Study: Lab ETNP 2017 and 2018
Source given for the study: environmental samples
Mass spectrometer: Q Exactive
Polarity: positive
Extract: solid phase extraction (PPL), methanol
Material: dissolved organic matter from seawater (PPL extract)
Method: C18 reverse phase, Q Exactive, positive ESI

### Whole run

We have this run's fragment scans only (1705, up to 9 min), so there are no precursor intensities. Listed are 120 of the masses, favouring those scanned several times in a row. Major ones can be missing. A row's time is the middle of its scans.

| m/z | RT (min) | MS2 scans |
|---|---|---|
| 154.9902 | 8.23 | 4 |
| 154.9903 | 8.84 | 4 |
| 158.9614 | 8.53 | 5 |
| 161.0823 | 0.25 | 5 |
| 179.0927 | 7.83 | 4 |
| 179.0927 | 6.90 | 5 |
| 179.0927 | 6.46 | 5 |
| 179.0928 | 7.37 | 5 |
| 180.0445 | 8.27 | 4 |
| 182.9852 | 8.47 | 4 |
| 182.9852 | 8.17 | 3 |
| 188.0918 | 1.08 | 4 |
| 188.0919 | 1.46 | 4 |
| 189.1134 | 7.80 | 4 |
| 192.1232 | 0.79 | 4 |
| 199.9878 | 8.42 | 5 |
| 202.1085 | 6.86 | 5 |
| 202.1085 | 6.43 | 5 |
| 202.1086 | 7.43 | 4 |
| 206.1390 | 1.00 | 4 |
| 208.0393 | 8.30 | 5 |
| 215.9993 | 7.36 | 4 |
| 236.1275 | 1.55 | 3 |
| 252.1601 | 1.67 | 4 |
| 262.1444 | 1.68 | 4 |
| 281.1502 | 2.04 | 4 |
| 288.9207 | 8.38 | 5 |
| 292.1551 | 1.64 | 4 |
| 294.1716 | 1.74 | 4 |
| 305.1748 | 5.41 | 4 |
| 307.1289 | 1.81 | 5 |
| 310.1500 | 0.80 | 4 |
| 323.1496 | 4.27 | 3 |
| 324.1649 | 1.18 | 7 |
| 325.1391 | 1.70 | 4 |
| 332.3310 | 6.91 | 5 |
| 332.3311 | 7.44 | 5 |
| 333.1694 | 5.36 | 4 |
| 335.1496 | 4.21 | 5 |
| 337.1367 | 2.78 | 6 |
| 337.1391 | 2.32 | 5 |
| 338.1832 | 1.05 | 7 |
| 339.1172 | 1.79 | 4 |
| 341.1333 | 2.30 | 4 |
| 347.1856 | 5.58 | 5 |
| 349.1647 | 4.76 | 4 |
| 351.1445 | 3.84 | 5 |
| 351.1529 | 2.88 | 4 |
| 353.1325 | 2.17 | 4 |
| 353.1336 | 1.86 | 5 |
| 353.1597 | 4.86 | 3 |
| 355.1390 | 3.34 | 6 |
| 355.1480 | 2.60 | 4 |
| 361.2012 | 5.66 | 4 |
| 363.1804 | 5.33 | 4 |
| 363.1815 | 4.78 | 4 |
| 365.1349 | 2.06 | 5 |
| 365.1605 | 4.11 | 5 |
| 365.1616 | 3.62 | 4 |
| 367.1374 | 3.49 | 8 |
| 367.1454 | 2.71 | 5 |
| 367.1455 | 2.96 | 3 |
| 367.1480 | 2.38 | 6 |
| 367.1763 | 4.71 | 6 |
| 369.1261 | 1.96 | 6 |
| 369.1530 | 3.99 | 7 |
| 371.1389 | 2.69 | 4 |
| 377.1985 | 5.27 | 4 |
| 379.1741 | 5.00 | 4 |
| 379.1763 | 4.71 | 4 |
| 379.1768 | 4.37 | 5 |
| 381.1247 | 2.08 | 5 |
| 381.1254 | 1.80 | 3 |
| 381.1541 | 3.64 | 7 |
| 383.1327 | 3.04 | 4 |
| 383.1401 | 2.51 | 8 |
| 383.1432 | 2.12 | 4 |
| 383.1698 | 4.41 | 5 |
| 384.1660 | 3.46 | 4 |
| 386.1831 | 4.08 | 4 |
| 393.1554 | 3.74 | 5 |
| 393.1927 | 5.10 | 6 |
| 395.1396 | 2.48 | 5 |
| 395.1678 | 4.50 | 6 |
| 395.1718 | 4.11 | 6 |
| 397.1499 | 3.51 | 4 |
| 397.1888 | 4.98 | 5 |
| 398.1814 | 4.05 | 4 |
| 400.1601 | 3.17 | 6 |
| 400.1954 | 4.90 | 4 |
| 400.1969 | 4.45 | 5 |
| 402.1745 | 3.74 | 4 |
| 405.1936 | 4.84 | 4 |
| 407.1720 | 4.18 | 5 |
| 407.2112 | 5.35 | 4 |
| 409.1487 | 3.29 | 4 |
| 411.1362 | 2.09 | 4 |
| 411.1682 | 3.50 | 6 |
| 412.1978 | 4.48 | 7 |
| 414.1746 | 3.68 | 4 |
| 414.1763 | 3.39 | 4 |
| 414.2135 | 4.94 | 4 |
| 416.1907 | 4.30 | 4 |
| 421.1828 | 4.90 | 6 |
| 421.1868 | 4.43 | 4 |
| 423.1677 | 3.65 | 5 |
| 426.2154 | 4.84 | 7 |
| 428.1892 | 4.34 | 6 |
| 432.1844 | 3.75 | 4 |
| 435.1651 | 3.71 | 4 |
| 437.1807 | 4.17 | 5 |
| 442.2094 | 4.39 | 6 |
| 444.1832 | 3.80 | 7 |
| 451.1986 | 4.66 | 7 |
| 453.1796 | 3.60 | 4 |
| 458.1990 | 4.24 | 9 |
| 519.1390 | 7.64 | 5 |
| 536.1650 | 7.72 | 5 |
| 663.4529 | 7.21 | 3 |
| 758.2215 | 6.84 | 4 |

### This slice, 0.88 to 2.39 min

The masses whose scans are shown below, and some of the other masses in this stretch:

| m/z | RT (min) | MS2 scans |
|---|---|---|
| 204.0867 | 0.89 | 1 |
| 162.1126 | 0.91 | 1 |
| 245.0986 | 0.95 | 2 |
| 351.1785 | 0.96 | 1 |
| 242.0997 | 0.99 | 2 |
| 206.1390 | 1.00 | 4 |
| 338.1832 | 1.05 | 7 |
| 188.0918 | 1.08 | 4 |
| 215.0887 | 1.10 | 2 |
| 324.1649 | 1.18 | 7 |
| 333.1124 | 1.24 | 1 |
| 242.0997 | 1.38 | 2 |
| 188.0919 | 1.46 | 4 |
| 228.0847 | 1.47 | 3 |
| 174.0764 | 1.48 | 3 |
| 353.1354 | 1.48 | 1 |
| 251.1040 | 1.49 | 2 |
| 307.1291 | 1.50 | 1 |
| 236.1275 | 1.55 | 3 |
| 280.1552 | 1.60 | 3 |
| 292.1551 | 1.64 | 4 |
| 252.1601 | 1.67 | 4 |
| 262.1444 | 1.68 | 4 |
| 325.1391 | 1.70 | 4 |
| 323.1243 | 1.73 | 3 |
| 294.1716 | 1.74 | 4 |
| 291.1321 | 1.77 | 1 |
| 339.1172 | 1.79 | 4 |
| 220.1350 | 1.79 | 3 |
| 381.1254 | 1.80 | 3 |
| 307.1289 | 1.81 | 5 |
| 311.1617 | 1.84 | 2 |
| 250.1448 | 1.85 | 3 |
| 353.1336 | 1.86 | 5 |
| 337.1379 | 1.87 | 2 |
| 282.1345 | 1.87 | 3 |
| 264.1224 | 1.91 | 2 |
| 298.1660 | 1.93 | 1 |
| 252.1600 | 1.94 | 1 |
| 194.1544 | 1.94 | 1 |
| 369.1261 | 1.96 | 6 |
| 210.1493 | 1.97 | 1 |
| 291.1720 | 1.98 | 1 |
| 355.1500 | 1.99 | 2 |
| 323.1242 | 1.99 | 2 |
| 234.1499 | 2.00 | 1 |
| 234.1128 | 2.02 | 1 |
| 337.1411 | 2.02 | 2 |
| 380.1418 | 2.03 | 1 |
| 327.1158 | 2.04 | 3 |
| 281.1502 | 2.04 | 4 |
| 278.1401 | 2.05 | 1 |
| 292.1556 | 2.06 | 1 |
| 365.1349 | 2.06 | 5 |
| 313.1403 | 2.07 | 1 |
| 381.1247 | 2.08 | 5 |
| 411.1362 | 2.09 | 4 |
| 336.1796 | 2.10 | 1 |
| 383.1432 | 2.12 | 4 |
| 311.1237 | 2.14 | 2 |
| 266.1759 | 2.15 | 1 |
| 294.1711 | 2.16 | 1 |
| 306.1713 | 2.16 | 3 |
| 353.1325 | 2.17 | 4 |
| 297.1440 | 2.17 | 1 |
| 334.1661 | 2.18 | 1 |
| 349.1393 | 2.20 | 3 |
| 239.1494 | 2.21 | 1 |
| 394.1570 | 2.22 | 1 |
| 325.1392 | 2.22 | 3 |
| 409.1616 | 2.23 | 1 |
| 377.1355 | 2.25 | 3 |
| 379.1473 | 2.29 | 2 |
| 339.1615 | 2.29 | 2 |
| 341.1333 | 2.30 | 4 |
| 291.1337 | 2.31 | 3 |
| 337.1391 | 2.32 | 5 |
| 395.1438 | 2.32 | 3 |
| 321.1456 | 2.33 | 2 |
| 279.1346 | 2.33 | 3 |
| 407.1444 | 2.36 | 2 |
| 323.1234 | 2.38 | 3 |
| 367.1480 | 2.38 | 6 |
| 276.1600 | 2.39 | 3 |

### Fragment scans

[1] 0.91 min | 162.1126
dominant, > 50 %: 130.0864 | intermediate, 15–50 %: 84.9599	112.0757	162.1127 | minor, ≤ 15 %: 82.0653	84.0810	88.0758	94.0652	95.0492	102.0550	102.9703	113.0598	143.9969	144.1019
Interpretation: Ion formula C7H16NO3+; adduct and structure open.
Fragment ions: 82.0653 C5H8N+; 84.0810 C5H10N+; 112.0757 C6H10NO+; 113.0598 C6H9O2+; 130.0864 C6H12NO2+; 162.1127 C7H16NO3+ (precursor)

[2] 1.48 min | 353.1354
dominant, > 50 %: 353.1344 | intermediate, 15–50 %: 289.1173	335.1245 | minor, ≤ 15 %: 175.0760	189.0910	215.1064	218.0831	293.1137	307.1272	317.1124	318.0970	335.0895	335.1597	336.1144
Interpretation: Tentative composition C16H21N2O7+. A better scan would help confirm this.
Fragment ions: 175.0760 C11H11O2+; 189.0910 C12H13O2+; 215.1064 C14H15O2+; 218.0831 C15H10N2+•; 289.1173 C15H17N2O4+; 293.1137 C14H17N2O5+; 317.1124 C16H17N2O5+; 318.0970 C16H16NO6+; 335.1245 C16H19N2O6+; 353.1344 C16H21N2O7+ (precursor)

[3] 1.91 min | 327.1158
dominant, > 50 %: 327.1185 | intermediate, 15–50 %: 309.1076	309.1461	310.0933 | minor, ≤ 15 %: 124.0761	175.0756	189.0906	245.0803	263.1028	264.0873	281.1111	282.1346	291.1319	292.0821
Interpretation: Neutral losses: CH2O2 to 281.1111. Low-mass fragments fit 124.0761 C7H10NO+.

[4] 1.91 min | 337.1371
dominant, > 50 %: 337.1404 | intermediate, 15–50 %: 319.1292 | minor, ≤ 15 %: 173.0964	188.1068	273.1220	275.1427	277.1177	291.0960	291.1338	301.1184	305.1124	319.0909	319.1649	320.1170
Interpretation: Neutral losses: C2H6O to 291.0960, CH2O2 + H2O to 273.1220.

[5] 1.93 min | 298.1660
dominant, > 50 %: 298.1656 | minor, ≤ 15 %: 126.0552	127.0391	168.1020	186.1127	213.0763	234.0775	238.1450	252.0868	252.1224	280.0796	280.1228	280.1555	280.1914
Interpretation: Tentative composition C15H24NO5+.
Fragment ions: 126.0552 C6H8NO2+; 127.0391 C6H7O3+; 168.1020 C9H14NO2+; 186.1127 C9H16NO3+; 213.0763 C10H13O5+; 252.1224 C13H18NO4+; 280.1555 C15H22NO4+; 298.1656 C15H24NO5+ (precursor)

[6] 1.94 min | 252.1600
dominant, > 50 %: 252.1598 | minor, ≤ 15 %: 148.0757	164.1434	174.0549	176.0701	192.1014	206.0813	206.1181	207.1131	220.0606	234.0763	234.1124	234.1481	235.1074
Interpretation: Tentative composition C14H22NO3+.

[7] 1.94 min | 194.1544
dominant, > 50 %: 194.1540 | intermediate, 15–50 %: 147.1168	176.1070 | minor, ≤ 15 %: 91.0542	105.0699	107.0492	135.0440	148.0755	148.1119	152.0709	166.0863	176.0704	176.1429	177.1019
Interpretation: Ion C12H20NO+, likely [M+H]+ of C12H19NO; structure open.

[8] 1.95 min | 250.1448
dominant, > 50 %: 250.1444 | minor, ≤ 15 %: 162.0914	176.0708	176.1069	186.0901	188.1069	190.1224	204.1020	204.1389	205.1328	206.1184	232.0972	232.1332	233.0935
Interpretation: Ion formula C14H20NO3+; adduct and structure open.
Fragment ions: 162.0914 C10H12NO+; 176.0708 C10H10NO2+; 176.1069 C11H14NO+; 188.1069 C12H14NO+; 190.1224 C12H16NO+; 204.1020 C12H14NO2+; 204.1389 C13H18NO+; 206.1184 C12H16NO2+; 232.1332 C14H18NO2+; 250.1444 C14H20NO3+ (precursor)

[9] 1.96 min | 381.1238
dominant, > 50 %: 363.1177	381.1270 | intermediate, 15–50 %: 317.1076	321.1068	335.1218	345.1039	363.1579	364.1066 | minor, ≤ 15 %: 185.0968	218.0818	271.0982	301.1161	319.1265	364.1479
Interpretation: Neutral losses: 2 H2O to 345.1039, CH2O2 + H2O to 317.1076.

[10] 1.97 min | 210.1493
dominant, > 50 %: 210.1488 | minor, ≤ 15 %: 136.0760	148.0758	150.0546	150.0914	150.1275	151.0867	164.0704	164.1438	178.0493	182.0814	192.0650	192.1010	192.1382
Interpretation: Ion C12H20NO2+, likely [M+H]+ of C12H19NO2; structure open.
Fragment ions: 136.0760 C8H10NO+; 148.0758 C9H10NO+; 150.0914 C9H12NO+; 150.1275 C10H16N+; 164.1438 C11H18N+; 192.1382 C12H18NO+; 210.1488 C12H20NO2+ (precursor)

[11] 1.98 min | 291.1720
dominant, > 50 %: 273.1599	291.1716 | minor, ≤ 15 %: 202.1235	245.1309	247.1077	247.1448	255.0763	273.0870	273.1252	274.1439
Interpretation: Tentatively Procaterol, CCC(NC(C)C)C(O)c1ccc(O)c2nc(O)ccc12 or a related isomer (C16H22N2O3, [M+H]+).
Chance of each structure for C16H22N2O3 [M+H]+: 38% Procaterol, CCC(NC(C)C)C(O)c1ccc(O)c2nc(O)ccc12; 3% CC1CC23NC4CCN2C(=O)CCC32C(CC(=O)C42)C1O (in silico); 59% not listed
Fragment ions: 273.1599 C16H21N2O2+; 291.1716 C16H23N2O3+ (precursor)

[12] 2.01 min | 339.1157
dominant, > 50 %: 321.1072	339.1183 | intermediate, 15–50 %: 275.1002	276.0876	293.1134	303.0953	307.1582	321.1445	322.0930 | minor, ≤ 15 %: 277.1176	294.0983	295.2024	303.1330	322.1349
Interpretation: Neutral losses: 2 H2O to 303.0953, CH2O2 + H2O to 275.1002.

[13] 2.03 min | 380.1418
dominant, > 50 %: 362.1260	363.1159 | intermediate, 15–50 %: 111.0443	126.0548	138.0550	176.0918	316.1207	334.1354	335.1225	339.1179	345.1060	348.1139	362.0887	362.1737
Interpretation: Tentative composition C18H20F2N3O4+.
Chance of each structure for C18H19F2N3O4 [M+H]+: 38% NCC1CN(c2c(F)cc3c(=O)c(C(=O)O)cn(C4CC4)c3c2F)CCO1; 62% not listed
Fragment ions: 126.0548 C6H8NO2+; 138.0550 C7H8NO2+; 176.0918 C7H14NO4+; 316.1207 C17H17FN2O3+•; 334.1354 C17H18F2N3O2+; 345.1060 C18H15F2N2O3+; 363.1159 C18H17F2N2O4+

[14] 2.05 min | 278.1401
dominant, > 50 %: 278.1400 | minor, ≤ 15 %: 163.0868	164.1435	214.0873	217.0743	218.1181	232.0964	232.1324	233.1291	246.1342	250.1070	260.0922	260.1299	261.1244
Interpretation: Ion formula C15H20NO4+; adduct and structure open.

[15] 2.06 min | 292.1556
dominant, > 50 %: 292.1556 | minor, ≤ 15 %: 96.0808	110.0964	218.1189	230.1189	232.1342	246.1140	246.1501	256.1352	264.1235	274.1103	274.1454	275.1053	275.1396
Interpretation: Ion formula C16H22NO4+; adduct and structure open. A better scan would help confirm this.

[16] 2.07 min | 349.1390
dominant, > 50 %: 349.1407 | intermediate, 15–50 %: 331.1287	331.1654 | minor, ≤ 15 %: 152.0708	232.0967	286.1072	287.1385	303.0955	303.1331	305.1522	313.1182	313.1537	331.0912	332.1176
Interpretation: Tentative composition C17H21N2O6+.
Fragment ions: 152.0708 C8H10NO2+; 232.0967 C13H14NO3+; 286.1072 C16H16NO4+; 287.1385 C16H19N2O3+; 303.1331 C16H19N2O4+; 313.1182 C17H17N2O4+; 331.1287 C17H19N2O5+; 349.1407 C17H21N2O6+ (precursor)

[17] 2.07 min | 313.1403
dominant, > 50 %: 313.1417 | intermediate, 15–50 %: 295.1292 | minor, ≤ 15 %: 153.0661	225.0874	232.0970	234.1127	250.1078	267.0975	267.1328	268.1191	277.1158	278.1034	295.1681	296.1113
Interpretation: Neutral losses: H2O to 295.1292, H2O + NH3 to 278.1034, CH3NO to 268.1191, C2H6O to 267.0975. Low-mass fragments fit 153.0661 C7H9N2O2+.

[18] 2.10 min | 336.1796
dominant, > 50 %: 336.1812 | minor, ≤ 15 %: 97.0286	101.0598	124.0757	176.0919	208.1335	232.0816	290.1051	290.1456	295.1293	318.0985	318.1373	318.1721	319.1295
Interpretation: Low-mass fragments fit 124.0757 C7H10NO+, 101.0598 C5H9O2+, 97.0286 C5H5O2+.

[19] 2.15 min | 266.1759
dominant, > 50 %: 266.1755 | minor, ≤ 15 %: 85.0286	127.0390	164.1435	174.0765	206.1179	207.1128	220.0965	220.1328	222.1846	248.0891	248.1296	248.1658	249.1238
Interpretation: Tentative composition C15H24NO3+. A better scan would help confirm this.

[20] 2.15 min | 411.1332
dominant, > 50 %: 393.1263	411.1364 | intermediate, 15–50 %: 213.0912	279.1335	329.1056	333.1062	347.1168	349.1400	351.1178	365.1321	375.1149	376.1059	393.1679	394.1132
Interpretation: Neutral losses: CH2O2 + H2O to 347.1168.

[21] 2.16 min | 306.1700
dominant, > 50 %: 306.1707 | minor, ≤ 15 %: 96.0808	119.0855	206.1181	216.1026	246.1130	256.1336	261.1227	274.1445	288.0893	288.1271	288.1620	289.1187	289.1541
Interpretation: Ion C17H24NO4+, likely [M+H]+ of C17H23NO4; structure open.
Fragment ions: 96.0808 C6H10N+; 119.0855 C9H11+; 206.1181 C12H16NO2+; 216.1026 C13H14NO2+; 246.1130 C14H16NO3+; 256.1336 C16H18NO2+; 274.1445 C16H20NO3+; 306.1707 C17H24NO4+ (precursor)

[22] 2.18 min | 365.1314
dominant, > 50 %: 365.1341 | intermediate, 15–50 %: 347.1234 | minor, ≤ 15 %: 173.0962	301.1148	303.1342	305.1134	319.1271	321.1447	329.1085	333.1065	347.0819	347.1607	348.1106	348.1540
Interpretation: Tentative composition C15H22N2NaO7+. Another ion of the same compound would help confirm this.

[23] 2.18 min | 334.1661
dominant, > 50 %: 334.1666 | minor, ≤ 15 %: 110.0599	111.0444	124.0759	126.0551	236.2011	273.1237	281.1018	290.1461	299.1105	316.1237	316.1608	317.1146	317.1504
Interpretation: Low-mass fragments fit 126.0551 C6H8NO2+, 124.0759 C7H10NO+, 111.0444 C6H7O2+, 110.0599 C6H8NO+.

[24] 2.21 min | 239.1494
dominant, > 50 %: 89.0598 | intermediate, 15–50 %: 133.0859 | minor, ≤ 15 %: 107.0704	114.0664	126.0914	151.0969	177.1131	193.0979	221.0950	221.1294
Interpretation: [M+H]+ of C10H22O6, probably pentaethylene glycol, OCCOCCOCCOCCOCCO.
Chance of each structure for C10H22O6 [M+H]+: 79% pentaethylene glycol, OCCOCCOCCOCCOCCO; 21% not listed
Fragment ions: 89.0598 C4H9O2+ (*CCOCCO); 133.0859 C6H13O3+ (*CCOCCOCCO)

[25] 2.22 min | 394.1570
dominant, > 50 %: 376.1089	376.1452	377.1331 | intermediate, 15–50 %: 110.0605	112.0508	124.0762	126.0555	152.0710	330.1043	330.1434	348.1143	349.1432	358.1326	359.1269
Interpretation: Ion C19H22F2N3O4+, likely [M+H]+ of C19H21F2N3O4; structure open. Likely class: Quinolines and derivatives.
Chance of each structure for C19H21F2N3O4 [M+H]+: 13% COc1c(N2CC(N)C(CF)C2)c(F)cc2c(=O)c(C(=O)O)cn(C3CC3)c12; 87% not listed
Fragment ions: 330.1043 C17H14F2N3O2+; 348.1143 C17H16F2N3O3+; 349.1432 C17H20FN3O4+•; 358.1326 C19H19FN2O4+•; 376.1452 C19H20F2N3O3+

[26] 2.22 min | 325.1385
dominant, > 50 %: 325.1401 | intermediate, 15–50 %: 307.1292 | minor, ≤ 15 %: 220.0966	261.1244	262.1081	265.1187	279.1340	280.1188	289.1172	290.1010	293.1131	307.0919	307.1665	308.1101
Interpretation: Ion formula C15H21N2O6+; adduct and structure open.
Fragment ions: 220.0966 C12H14NO3+; 261.1244 C14H17N2O3+; 262.1081 C14H16NO4+; 265.1187 C13H17N2O4+; 279.1340 C14H19N2O4+; 280.1188 C14H18NO5+; 289.1172 C15H17N2O4+; 293.1131 C14H17N2O5+; 307.1292 C15H19N2O5+; 325.1401 C15H21N2O6+ (precursor)

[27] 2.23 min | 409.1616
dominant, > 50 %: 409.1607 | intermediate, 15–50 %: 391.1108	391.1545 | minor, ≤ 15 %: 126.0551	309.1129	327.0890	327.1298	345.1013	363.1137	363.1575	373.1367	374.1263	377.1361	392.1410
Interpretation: Tentative composition C22H26NaO6+.

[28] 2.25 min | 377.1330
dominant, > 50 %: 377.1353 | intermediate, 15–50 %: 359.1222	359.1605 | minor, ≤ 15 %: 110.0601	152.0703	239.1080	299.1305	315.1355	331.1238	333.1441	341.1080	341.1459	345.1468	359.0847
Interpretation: Neutral losses: H2O to 359.1222, CO2 to 333.1441. Low-mass fragments fit 110.0601 C6H8NO+.

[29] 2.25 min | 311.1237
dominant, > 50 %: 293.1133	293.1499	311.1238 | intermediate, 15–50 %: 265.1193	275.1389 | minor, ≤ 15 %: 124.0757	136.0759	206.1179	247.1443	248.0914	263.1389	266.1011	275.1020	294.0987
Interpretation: Ion formula C14H19N2O6+; adduct and structure open. Likely class: Carboxylic acids and derivatives.
Fragment ions: 124.0757 C7H10NO+; 136.0759 C8H10NO+; 206.1179 C12H16NO2+; 248.0914 C13H14NO4+; 265.1193 C13H17N2O4+; 275.1020 C14H15N2O4+; 293.1133 C14H17N2O5+; 311.1238 C14H19N2O6+ (precursor)

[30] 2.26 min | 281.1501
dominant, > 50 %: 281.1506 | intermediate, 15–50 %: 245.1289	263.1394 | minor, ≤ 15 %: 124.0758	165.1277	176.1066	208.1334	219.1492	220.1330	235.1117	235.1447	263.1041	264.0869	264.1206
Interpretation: Ion formula C14H21N2O4+; adduct and structure open.
Fragment ions: 124.0758 C7H10NO+; 165.1277 C11H17O+; 176.1066 C11H14NO+; 208.1334 C12H18NO2+; 219.1492 C13H19N2O+; 220.1330 C13H18NO2+; 235.1447 C13H19N2O2+; 245.1289 C14H17N2O2+; 263.1394 C14H19N2O3+; 281.1506 C14H21N2O4+ (precursor)

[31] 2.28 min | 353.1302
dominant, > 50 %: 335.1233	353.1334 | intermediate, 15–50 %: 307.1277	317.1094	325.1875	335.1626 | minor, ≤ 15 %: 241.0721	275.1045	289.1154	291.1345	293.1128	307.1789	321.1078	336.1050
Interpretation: Probably not a sample metabolite as such: calcium adduct ion, CaC16H26N2O2Cl+. A better scan would help confirm this.

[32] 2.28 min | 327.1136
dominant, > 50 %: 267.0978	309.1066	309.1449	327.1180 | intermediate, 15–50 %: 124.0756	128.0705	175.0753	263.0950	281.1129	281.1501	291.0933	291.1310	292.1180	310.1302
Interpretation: Neutral losses: 2 H2O to 291.0933. Low-mass fragments fit 128.0705 C6H10NO2+, 124.0756 C7H10NO+.

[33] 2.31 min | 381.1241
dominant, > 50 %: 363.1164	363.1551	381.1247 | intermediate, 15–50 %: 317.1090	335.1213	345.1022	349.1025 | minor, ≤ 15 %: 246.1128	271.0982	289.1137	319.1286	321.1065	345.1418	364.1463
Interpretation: Neutral losses: 2 H2O to 345.1022, CH2O2 + H2O to 317.1090.

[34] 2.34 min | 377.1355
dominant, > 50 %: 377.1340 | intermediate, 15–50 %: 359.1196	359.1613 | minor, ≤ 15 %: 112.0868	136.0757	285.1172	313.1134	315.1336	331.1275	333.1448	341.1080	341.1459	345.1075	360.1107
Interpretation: Neutral losses: CO2 to 333.1448. Low-mass fragments fit 136.0757 C8H10NO+, 112.0868 C5H10N3+.

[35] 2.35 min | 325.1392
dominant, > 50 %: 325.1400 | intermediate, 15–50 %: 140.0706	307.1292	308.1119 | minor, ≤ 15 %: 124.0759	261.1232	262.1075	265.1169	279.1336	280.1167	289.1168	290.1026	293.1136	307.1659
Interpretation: Ion formula C15H21N2O6+; adduct and structure open.
Fragment ions: 124.0759 C7H10NO+; 140.0706 C7H10NO2+; 261.1232 C14H17N2O3+; 262.1075 C14H16NO4+; 279.1336 C14H19N2O4+; 290.1026 C15H16NO5+; 293.1136 C14H17N2O5+; 307.1292 C15H19N2O5+; 308.1119 C15H18NO6+; 325.1400 C15H21N2O6+ (precursor)

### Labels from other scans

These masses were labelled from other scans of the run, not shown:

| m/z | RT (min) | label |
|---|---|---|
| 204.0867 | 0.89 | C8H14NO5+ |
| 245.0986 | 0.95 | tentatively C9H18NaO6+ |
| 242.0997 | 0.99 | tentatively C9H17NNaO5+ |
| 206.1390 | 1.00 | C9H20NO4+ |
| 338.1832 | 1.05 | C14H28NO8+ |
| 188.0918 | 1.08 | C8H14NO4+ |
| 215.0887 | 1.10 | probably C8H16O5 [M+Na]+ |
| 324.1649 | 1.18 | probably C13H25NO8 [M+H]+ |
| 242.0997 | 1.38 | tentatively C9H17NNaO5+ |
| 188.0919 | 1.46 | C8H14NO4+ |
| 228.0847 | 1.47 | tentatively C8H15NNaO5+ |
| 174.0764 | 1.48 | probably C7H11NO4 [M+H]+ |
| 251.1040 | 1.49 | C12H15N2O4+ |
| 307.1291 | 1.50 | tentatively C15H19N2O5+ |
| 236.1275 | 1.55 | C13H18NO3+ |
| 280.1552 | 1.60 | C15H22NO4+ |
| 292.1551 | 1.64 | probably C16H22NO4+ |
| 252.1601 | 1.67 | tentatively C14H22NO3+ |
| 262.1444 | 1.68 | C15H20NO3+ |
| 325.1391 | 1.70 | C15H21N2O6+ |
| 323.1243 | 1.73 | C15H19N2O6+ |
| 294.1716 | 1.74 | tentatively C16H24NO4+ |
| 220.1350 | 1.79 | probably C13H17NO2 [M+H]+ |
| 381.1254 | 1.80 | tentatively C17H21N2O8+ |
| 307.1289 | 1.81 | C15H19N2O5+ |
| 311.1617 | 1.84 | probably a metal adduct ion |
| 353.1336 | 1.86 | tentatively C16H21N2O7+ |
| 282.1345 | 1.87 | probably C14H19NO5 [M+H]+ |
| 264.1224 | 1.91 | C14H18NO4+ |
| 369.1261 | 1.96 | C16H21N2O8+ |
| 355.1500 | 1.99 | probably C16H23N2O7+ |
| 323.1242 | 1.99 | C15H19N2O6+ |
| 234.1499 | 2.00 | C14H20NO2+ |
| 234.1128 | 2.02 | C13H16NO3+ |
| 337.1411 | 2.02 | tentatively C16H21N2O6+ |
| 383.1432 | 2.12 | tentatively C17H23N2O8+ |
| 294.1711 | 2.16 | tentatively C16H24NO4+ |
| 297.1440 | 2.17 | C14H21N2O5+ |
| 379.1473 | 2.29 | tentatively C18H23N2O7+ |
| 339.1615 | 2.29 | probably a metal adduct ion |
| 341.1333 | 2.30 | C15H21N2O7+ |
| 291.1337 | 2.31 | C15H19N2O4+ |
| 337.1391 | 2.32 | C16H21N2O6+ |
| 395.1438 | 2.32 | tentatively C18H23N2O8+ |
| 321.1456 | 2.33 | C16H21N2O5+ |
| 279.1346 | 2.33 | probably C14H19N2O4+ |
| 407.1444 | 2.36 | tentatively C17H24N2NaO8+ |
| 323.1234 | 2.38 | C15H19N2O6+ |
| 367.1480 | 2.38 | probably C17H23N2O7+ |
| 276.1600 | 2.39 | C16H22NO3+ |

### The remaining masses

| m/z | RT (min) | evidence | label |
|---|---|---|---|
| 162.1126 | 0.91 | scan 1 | C7H16NO3+ |
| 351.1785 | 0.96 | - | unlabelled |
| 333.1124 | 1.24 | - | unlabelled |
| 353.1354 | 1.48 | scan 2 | tentatively C16H21N2O7+ |
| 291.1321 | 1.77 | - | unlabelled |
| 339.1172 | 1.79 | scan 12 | unlabelled |
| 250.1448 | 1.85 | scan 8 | C14H20NO3+ |
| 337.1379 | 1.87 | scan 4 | unlabelled |
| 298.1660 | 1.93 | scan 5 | tentatively C15H24NO5+ |
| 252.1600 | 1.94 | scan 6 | tentatively C14H22NO3+ |
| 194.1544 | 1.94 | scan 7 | probably C12H19NO [M+H]+ |
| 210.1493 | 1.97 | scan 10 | probably C12H19NO2 [M+H]+ |
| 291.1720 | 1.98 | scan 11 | tentatively Procaterol or an isomer, C16H22N2O3 [M+H]+ |
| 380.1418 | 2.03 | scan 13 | tentatively C18H20F2N3O4+ |
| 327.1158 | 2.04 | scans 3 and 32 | unlabelled |
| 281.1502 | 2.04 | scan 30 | C14H21N2O4+ |
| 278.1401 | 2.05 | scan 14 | probably C15H20NO4+ |
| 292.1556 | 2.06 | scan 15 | probably C16H22NO4+ |
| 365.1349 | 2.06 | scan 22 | tentatively C15H22N2NaO7+ |
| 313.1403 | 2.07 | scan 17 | unlabelled |
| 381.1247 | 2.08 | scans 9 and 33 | unlabelled |
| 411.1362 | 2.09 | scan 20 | unlabelled |
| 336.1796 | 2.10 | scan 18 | unlabelled |
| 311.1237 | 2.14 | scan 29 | C14H19N2O6+ |
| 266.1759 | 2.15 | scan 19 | tentatively C15H24NO3+ |
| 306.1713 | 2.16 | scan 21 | probably C17H23NO4 [M+H]+ |
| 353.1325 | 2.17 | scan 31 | probably a calcium adduct ion |
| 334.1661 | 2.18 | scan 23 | unlabelled |
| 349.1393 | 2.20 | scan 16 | tentatively C17H21N2O6+ |
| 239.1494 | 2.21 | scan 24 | likely pentaethylene glycol, C10H22O6 [M+H]+, usually a lab contaminant |
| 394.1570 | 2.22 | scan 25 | probably C19H21F2N3O4 [M+H]+ |
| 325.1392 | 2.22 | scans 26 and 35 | C15H21N2O6+ |
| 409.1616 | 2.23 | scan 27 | tentatively C22H26NaO6+ |
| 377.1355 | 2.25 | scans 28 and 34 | unlabelled |